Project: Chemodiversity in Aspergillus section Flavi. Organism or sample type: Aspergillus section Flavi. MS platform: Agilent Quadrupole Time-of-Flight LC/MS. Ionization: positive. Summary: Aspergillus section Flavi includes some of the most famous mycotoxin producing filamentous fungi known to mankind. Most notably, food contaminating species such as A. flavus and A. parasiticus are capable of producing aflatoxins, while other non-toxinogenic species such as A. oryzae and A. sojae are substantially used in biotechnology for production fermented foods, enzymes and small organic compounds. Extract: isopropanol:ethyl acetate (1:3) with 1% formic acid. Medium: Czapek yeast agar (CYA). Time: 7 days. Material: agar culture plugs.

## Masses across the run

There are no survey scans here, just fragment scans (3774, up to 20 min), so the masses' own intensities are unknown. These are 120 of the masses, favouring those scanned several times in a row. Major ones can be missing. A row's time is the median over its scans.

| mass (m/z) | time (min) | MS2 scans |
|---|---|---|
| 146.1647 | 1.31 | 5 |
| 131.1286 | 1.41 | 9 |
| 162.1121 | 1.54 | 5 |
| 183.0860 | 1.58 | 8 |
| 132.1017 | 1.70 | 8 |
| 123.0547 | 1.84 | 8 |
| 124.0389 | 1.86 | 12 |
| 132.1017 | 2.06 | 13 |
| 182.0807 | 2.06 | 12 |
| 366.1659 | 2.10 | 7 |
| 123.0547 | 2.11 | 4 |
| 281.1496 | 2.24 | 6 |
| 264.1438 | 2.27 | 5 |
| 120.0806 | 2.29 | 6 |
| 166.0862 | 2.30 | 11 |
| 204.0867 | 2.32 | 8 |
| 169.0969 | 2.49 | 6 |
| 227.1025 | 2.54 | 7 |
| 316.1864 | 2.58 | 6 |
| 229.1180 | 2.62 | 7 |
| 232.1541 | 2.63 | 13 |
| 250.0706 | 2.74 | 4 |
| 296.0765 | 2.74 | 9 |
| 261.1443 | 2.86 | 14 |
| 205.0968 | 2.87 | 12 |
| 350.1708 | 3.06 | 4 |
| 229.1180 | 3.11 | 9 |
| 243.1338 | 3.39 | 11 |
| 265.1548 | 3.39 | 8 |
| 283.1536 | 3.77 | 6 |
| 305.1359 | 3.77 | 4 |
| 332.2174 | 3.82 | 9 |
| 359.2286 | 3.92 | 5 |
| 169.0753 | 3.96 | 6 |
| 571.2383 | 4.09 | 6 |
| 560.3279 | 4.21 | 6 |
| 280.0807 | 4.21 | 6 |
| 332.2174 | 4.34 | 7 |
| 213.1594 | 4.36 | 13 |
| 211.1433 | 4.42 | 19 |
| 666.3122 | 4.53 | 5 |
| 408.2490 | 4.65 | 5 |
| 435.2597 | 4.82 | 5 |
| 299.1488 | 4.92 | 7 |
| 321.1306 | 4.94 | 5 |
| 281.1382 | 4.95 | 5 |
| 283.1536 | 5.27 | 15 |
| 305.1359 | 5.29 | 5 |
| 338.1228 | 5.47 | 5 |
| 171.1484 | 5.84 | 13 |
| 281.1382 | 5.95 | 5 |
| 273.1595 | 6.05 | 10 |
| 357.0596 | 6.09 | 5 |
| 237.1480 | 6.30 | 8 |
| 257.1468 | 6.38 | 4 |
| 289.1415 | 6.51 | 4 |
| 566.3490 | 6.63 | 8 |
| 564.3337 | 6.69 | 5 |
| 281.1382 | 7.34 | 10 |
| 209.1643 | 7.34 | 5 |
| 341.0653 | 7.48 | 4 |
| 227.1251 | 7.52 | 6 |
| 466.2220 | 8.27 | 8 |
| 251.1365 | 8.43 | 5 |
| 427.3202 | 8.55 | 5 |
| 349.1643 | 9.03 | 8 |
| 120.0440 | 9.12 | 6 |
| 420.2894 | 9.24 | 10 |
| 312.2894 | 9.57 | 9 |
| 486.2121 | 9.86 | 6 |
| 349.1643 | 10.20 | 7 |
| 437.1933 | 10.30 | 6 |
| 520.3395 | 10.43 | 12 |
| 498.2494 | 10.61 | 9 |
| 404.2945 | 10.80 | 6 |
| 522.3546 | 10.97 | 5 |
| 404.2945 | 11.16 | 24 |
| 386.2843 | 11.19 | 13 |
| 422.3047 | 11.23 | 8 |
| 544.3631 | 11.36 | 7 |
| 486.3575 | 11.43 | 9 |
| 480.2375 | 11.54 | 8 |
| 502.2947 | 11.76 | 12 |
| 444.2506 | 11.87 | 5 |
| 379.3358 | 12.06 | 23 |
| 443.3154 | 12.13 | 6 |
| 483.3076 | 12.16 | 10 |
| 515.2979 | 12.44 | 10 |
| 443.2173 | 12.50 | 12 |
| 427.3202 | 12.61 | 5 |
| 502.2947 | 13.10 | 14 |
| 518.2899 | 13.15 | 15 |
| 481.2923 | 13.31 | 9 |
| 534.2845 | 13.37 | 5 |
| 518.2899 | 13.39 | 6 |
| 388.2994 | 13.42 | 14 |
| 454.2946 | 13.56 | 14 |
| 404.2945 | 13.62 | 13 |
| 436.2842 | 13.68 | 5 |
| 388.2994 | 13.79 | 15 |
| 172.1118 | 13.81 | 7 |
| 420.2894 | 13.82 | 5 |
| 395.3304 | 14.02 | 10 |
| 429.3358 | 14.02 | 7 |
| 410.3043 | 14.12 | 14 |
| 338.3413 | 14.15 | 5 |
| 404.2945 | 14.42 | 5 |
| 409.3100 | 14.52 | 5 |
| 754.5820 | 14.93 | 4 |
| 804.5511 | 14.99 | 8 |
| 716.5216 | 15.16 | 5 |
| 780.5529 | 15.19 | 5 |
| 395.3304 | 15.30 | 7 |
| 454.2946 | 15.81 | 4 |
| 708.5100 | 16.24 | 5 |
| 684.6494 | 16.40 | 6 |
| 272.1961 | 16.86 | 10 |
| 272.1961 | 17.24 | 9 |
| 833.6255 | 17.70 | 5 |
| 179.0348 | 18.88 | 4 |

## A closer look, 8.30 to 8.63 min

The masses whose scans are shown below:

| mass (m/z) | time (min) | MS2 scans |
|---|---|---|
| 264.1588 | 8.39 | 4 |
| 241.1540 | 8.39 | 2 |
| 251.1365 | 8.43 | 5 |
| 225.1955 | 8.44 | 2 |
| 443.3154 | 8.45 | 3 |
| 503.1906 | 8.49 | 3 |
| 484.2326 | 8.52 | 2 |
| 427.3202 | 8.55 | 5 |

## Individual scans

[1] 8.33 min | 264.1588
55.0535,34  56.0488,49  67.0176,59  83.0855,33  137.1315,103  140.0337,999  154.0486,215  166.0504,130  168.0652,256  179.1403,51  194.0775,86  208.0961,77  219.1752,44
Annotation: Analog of 2-hydroxy-6,6a,8,10-tetramethyl-6,7,8,9,10,10a-hexahydroisochromeno[4,3-c]pyridin-1-one (CC1CC(C)C2c3c(ccn(O)c3=O)OC(C)C2(C)C1); mass difference -14.0157, -CH2. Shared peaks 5, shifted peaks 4. Formula C15H21NO3, [M+H]+. Treat the relationship as a lead only.
Annotated peaks: 140.0337 C6H6NO3+; 154.0486 C7H8NO3+; 166.0504 C8H8NO3+ (C7H14 lost); 168.0652 C8H10NO3+ (C7H12 lost); 208.0961 C11H14NO3+ (C4H8 lost)

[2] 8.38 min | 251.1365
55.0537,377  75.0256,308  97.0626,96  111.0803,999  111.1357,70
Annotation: By mass alone: 111.0803 C7H11O+, 55.0537 C4H7+.

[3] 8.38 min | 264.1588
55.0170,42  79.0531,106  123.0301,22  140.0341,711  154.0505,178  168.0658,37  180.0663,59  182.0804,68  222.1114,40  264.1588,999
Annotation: Likely formula C15H21NO3 ([M+H]+, ion C15H22NO3+). (p = 0.94).
Annotated peaks: 55.0170 C3H3O+; 79.0531 C6H7+; 140.0341 C6H6NO3+; 154.0505 C7H8NO3+; 168.0658 C8H10NO3+ (C7H12 lost); 182.0804 C9H12NO3+ (C6H10 lost); 222.1114 C12H16NO3+ (C3H6 lost); 264.1588 C15H22NO3+ precursor
Structure candidates for C15H21NO3 [M+H]+, most likely first: 0.38 Pyridoxatin, C=CC1CC(C)CC(C)C1c1c(O)ccn(O)c1=O; 0.11 CC1CCC2C(C1)c1c(ccn(O)c1=O)OC2(C)C; 0.07 C=C(C)C1CCC(C)CC1c1c(O)ccn(O)c1=O; 0.05 CC1CC(C)C2c3c(ccn(O)c3=O)OC(C)C2C1 (in silico); 0.39 not listed

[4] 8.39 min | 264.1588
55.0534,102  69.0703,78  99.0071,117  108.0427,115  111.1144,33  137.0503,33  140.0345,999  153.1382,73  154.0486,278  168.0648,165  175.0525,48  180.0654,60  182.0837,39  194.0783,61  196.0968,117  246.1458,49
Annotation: Likely formula C15H21NO3 ([M+H]+, ion C15H22NO3+). (p = 0.94).
Annotated peaks: 55.0534 C4H7+; 69.0703 C5H9+; 99.0071 C4H3O3+; 140.0345 C6H6NO3+; 154.0486 C7H8NO3+; 168.0648 C8H10NO3+ (C7H12 lost); 180.0654 C9H10NO3+ (C6H12 lost); 196.0968 C10H14NO3+ (C5H8 lost)
Structure candidates for C15H21NO3 [M+H]+, most likely first: 0.38 Pyridoxatin, C=CC1CC(C)CC(C)C1c1c(O)ccn(O)c1=O; 0.11 CC1CCC2C(C1)c1c(ccn(O)c1=O)OC2(C)C; 0.07 C=C(C)C1CCC(C)CC1c1c(O)ccn(O)c1=O; 0.05 CC1CC(C)C2c3c(ccn(O)c3=O)OC(C)C2C1 (in silico); 0.39 not listed

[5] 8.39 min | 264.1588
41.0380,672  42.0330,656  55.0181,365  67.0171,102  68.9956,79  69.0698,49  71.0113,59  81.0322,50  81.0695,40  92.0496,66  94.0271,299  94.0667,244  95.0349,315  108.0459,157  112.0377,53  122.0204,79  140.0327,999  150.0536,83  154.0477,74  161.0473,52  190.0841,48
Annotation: Likely formula C15H21NO3 ([M+H]+, ion C15H22NO3+).

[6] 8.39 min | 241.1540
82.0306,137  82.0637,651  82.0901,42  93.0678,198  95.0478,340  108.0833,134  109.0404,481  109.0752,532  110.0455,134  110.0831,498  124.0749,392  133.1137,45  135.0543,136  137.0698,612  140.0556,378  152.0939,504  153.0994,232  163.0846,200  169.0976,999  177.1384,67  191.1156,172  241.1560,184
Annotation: Ion formula probably C12H21N2O3+. (p = 0.71).
Annotated peaks: 109.0752 C6H9N2+; 124.0749 C7H10NO+; 137.0698 C7H9N2O+; 152.0939 C8H12N2O+•; 169.0976 C8H13N2O2+ (C4H8O lost); 177.1384 C11H17N2+ (CH2O2 + H2O lost); 241.1560 C12H21N2O3+ precursor

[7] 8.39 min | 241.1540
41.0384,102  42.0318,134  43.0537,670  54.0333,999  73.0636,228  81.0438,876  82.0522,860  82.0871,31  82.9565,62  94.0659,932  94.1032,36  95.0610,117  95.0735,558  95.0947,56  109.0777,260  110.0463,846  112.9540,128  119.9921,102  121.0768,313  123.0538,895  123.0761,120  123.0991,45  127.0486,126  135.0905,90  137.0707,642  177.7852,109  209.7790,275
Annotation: Likely formula C12H20N2O3 ([M+H]+, ion C12H21N2O3+). (p = 0.81).
Annotated peaks: 41.0384 C3H5+; 43.0537 C3H7+; 54.0333 C3H4N+; 73.0636 C4H9O+; 81.0438 C4H5N2+; 94.0659 C6H8N+; 95.0610 C5H7N2+; 110.0463 C5H6N2O+•; 121.0768 C7H9N2+; 123.0761 C3H11N2O3+; 135.0905 C8H11N2+; 137.0707 C7H9N2O+
Structure candidates for C12H20N2O3 [M+H]+, most likely first: 0.21 Neohydroxyaspergillic Acid, CC(C)Cc1ncc(C(O)C(C)C)n(O)c1=O; 0.09 Pirbuterol, CC(C)(C)NCC(O)c1ccc(O)c(CO)n1; 0.70 not listed

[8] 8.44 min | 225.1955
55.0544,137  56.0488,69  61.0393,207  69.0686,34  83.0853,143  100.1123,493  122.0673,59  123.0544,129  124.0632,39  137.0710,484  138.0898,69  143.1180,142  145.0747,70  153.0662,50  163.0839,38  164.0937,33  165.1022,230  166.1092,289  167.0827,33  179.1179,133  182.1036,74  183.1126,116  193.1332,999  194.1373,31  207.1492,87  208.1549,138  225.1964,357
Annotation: Ion formula C13H25N2O+; adduct and structure open.

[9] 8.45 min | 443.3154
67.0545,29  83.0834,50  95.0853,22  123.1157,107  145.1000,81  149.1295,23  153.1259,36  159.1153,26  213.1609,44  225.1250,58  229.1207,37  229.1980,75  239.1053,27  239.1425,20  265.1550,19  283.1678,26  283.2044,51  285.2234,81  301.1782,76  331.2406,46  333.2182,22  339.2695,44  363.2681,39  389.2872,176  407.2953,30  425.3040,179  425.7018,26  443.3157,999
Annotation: Ion formula probably C28H43O4+. (p = 0.89). Likely class: Steroids and steroid derivatives.
Annotated peaks: 67.0545 C5H7+; 95.0853 C7H11+; 123.1157 C9H15+; 145.1000 C11H13+; 229.1207 C15H17O2+; 239.1053 C16H15O2+; 239.1425 C17H19O+; 283.1678 C19H23O2+; 283.2044 C20H27O+; 301.1782 C19H25O3+; 331.2406 C25H31+; 363.2681 C26H35O+; 407.2953 C28H39O2+ (2 H2O lost); 425.3040 C28H41O3+ (H2O lost); 443.3157 C28H43O4+ precursor
Structure candidates for C28H42O4 [M+H]+, most likely first: 0.08 CC(C)C(C)C=CC(C)C1CC2OC23C2=CC(=O)C4(O)CC(O)CCC4(C)C2CCC13C; 0.06 CC(C=CC(C)C(C)C)=C1C(O)CC2C3=CC(=O)C4(O)CC(O)CCC4(C)C3CCC12C; 0.06 CC(C=CC(C)C(C)C)=C1CCC2C3=CC(=O)C4(O)CC(O)CCC4(C)C3(O)CCC12C; 0.80 not listed

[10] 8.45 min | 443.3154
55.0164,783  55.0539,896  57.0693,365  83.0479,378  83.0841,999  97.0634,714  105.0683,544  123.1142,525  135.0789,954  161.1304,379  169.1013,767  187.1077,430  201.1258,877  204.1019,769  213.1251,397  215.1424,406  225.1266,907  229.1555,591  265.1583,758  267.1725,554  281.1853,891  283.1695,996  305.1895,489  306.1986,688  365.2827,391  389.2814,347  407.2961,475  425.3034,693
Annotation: Ion formula probably C28H43O4+.

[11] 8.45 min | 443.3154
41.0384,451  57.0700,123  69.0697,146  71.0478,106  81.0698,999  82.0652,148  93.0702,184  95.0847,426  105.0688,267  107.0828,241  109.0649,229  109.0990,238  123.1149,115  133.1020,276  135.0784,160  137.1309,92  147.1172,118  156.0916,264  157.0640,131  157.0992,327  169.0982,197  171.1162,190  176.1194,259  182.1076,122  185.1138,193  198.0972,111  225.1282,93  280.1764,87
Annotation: Ion formula probably C28H43O4+. (p = 0.87).
Annotated peaks: 41.0384 C3H5+; 57.0700 C4H9+; 69.0697 C5H9+; 81.0698 C6H9+; 93.0702 C7H9+; 95.0847 C7H11+; 105.0688 C8H9+; 109.0649 C7H9O+; 147.1172 C11H15+; 157.0640 C11H9O+; 171.1162 C13H15+; 176.1194 C12H16O+•

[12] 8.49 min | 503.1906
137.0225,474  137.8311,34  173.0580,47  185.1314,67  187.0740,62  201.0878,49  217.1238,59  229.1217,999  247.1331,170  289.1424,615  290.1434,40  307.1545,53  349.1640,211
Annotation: Ion formula C26H31O10+; adduct and structure open. (p = 0.96).
Annotated peaks: 137.0225 C7H5O3+; 185.1314 C14H17+; 187.0740 C12H11O2+; 229.1217 C15H17O2+; 247.1331 C15H19O3+; 289.1424 C17H21O4+; 307.1545 C17H23O5+; 349.1640 C19H25O6+

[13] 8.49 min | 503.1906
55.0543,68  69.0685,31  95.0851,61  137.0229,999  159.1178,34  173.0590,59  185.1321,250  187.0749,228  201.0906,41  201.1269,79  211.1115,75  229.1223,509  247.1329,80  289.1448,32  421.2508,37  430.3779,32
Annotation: Ion formula probably C26H31O10+. (p = 0.87).
Annotated peaks: 55.0543 C4H7+; 95.0851 C7H11+; 137.0229 C7H5O3+; 173.0590 C11H9O2+; 185.1321 C14H17+; 187.0749 C12H11O2+; 201.0906 C13H13O2+; 201.1269 C14H17O+; 211.1115 C15H15O+; 229.1223 C15H17O2+; 247.1329 C15H19O3+

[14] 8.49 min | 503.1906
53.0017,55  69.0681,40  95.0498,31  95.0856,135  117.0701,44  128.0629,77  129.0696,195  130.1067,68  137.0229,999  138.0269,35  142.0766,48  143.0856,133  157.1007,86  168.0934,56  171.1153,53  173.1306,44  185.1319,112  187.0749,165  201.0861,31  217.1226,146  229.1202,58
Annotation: Ion formula probably C26H31O10+. (p = 0.83).
Annotated peaks: 53.0017 C3HO+; 95.0856 C7H11+; 117.0701 C9H9+; 129.0696 C10H9+; 137.0229 C7H5O3+; 143.0856 C11H11+; 157.1007 C12H13+; 185.1319 C14H17+; 187.0749 C12H11O2+; 217.1226 C14H17O2+

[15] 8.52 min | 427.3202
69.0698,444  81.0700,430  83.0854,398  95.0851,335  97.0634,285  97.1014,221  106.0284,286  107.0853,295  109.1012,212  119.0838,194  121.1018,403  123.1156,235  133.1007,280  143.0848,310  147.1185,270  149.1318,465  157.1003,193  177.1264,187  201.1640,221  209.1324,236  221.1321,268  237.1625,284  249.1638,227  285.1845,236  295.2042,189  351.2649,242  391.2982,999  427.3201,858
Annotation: Ion formula probably C28H43O3+. (p = 0.81).
Annotated peaks: 69.0698 C5H9+; 81.0700 C6H9+; 83.0854 C6H11+; 95.0851 C7H11+; 97.1014 C7H13+; 107.0853 C8H11+; 109.1012 C8H13+; 121.1018 C9H13+; 123.1156 C9H15+; 133.1007 C10H13+; 143.0848 C11H11+; 149.1318 C11H17+; 157.1003 C12H13+; 177.1264 C12H17O+; 201.1640 C15H21+; 209.1324 C16H17+; 221.1321 C17H17+; 237.1625 C18H21+; 285.1845 C19H25O2+; 295.2042 C21H27O+; 391.2982 C28H39O+ (2 H2O lost); 427.3201 C28H43O3+ precursor

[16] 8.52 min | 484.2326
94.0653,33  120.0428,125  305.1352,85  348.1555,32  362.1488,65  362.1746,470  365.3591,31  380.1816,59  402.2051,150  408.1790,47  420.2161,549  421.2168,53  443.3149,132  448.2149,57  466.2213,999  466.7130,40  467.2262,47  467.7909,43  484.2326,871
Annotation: Likely formula C27H33NO7 ([M+H]+, ion C27H34NO7+). (p = 0.84). Likely class: Steroids and steroid derivatives.
Annotated peaks: 362.1746 C23H24NO3+; 402.2051 C26H28NO3+; 408.1790 C24H26NO5+ (C3H8O2 lost); 420.2161 C26H30NO4+ (CH2O2 + H2O lost); 466.2213 C27H32NO6+ (H2O lost); 484.2326 C27H34NO7+ precursor
Structure candidates for C27H33NO7 [M+H]+, most likely first: 0.38 CC1(C)OC23CCC4(C)C(O)(CCC(CC(=O)c5ccccc5N)C4(C)C(=O)O)C2=CC(=O)C1O3; 0.62 not listed

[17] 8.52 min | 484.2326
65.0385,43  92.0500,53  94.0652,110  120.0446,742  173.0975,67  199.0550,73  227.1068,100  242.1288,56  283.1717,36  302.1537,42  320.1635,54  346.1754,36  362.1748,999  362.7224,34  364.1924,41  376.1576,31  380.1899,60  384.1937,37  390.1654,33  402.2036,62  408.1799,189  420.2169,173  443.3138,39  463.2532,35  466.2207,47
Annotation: Ion formula C27H34NO7+; adduct and structure open. (p = 0.90). Likely class: Steroids and steroid derivatives.
Annotated peaks: 65.0385 C5H5+; 92.0500 C6H6N+; 94.0652 C6H8N+; 120.0446 C7H6NO+; 227.1068 C15H15O2+; 302.1537 C21H20NO+; 320.1635 C21H22NO2+; 362.1748 C23H24NO3+; 408.1799 C24H26NO5+ (C3H8O2 lost); 420.2169 C26H30NO4+ (CH2O2 + H2O lost); 466.2207 C27H32NO6+ (H2O lost)
Structure candidates for C27H33NO7 [M+H]+, most likely first: 0.21 CC1(C)OC23CCC4(C)C(O)(CCC(CC(=O)c5ccccc5N)C4(C)C(=O)O)C2=CC(=O)C1O3; 0.79 not listed

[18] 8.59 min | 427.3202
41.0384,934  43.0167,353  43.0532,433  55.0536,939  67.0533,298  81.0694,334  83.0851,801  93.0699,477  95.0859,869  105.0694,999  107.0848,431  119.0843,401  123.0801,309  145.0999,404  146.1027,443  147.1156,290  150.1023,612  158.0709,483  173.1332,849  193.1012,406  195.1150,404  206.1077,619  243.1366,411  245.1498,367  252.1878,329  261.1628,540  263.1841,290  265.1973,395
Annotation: Ion formula probably C28H43O3+. (p = 0.77).
Annotated peaks: 41.0384 C3H5+; 43.0532 C3H7+; 55.0536 C4H7+; 67.0533 C5H7+; 81.0694 C6H9+; 83.0851 C6H11+; 93.0699 C7H9+; 95.0859 C7H11+; 105.0694 C8H9+; 107.0848 C8H11+; 119.0843 C9H11+; 123.0801 C8H11O+; 145.0999 C11H13+; 147.1156 C11H15+; 193.1012 C15H13+; 206.1077 C16H14+•; 243.1366 C16H19O2+; 252.1878 C19H24+•

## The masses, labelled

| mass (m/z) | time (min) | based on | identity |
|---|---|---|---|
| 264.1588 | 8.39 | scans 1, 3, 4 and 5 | probably C15H21NO3 [M+H]+ |
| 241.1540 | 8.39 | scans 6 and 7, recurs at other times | probably C12H20N2O3 [M+H]+ (perhaps background, or a peak's tail) |
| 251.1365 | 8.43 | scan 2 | no label |
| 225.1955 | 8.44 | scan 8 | probably C13H25N2O+ |
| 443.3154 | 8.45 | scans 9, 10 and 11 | tentatively C28H43O4+ |
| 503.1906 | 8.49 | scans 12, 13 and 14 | C26H31O10+ |
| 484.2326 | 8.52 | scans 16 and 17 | probably C27H33NO7 [M+H]+ |
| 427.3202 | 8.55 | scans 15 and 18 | tentatively C28H43O3+ |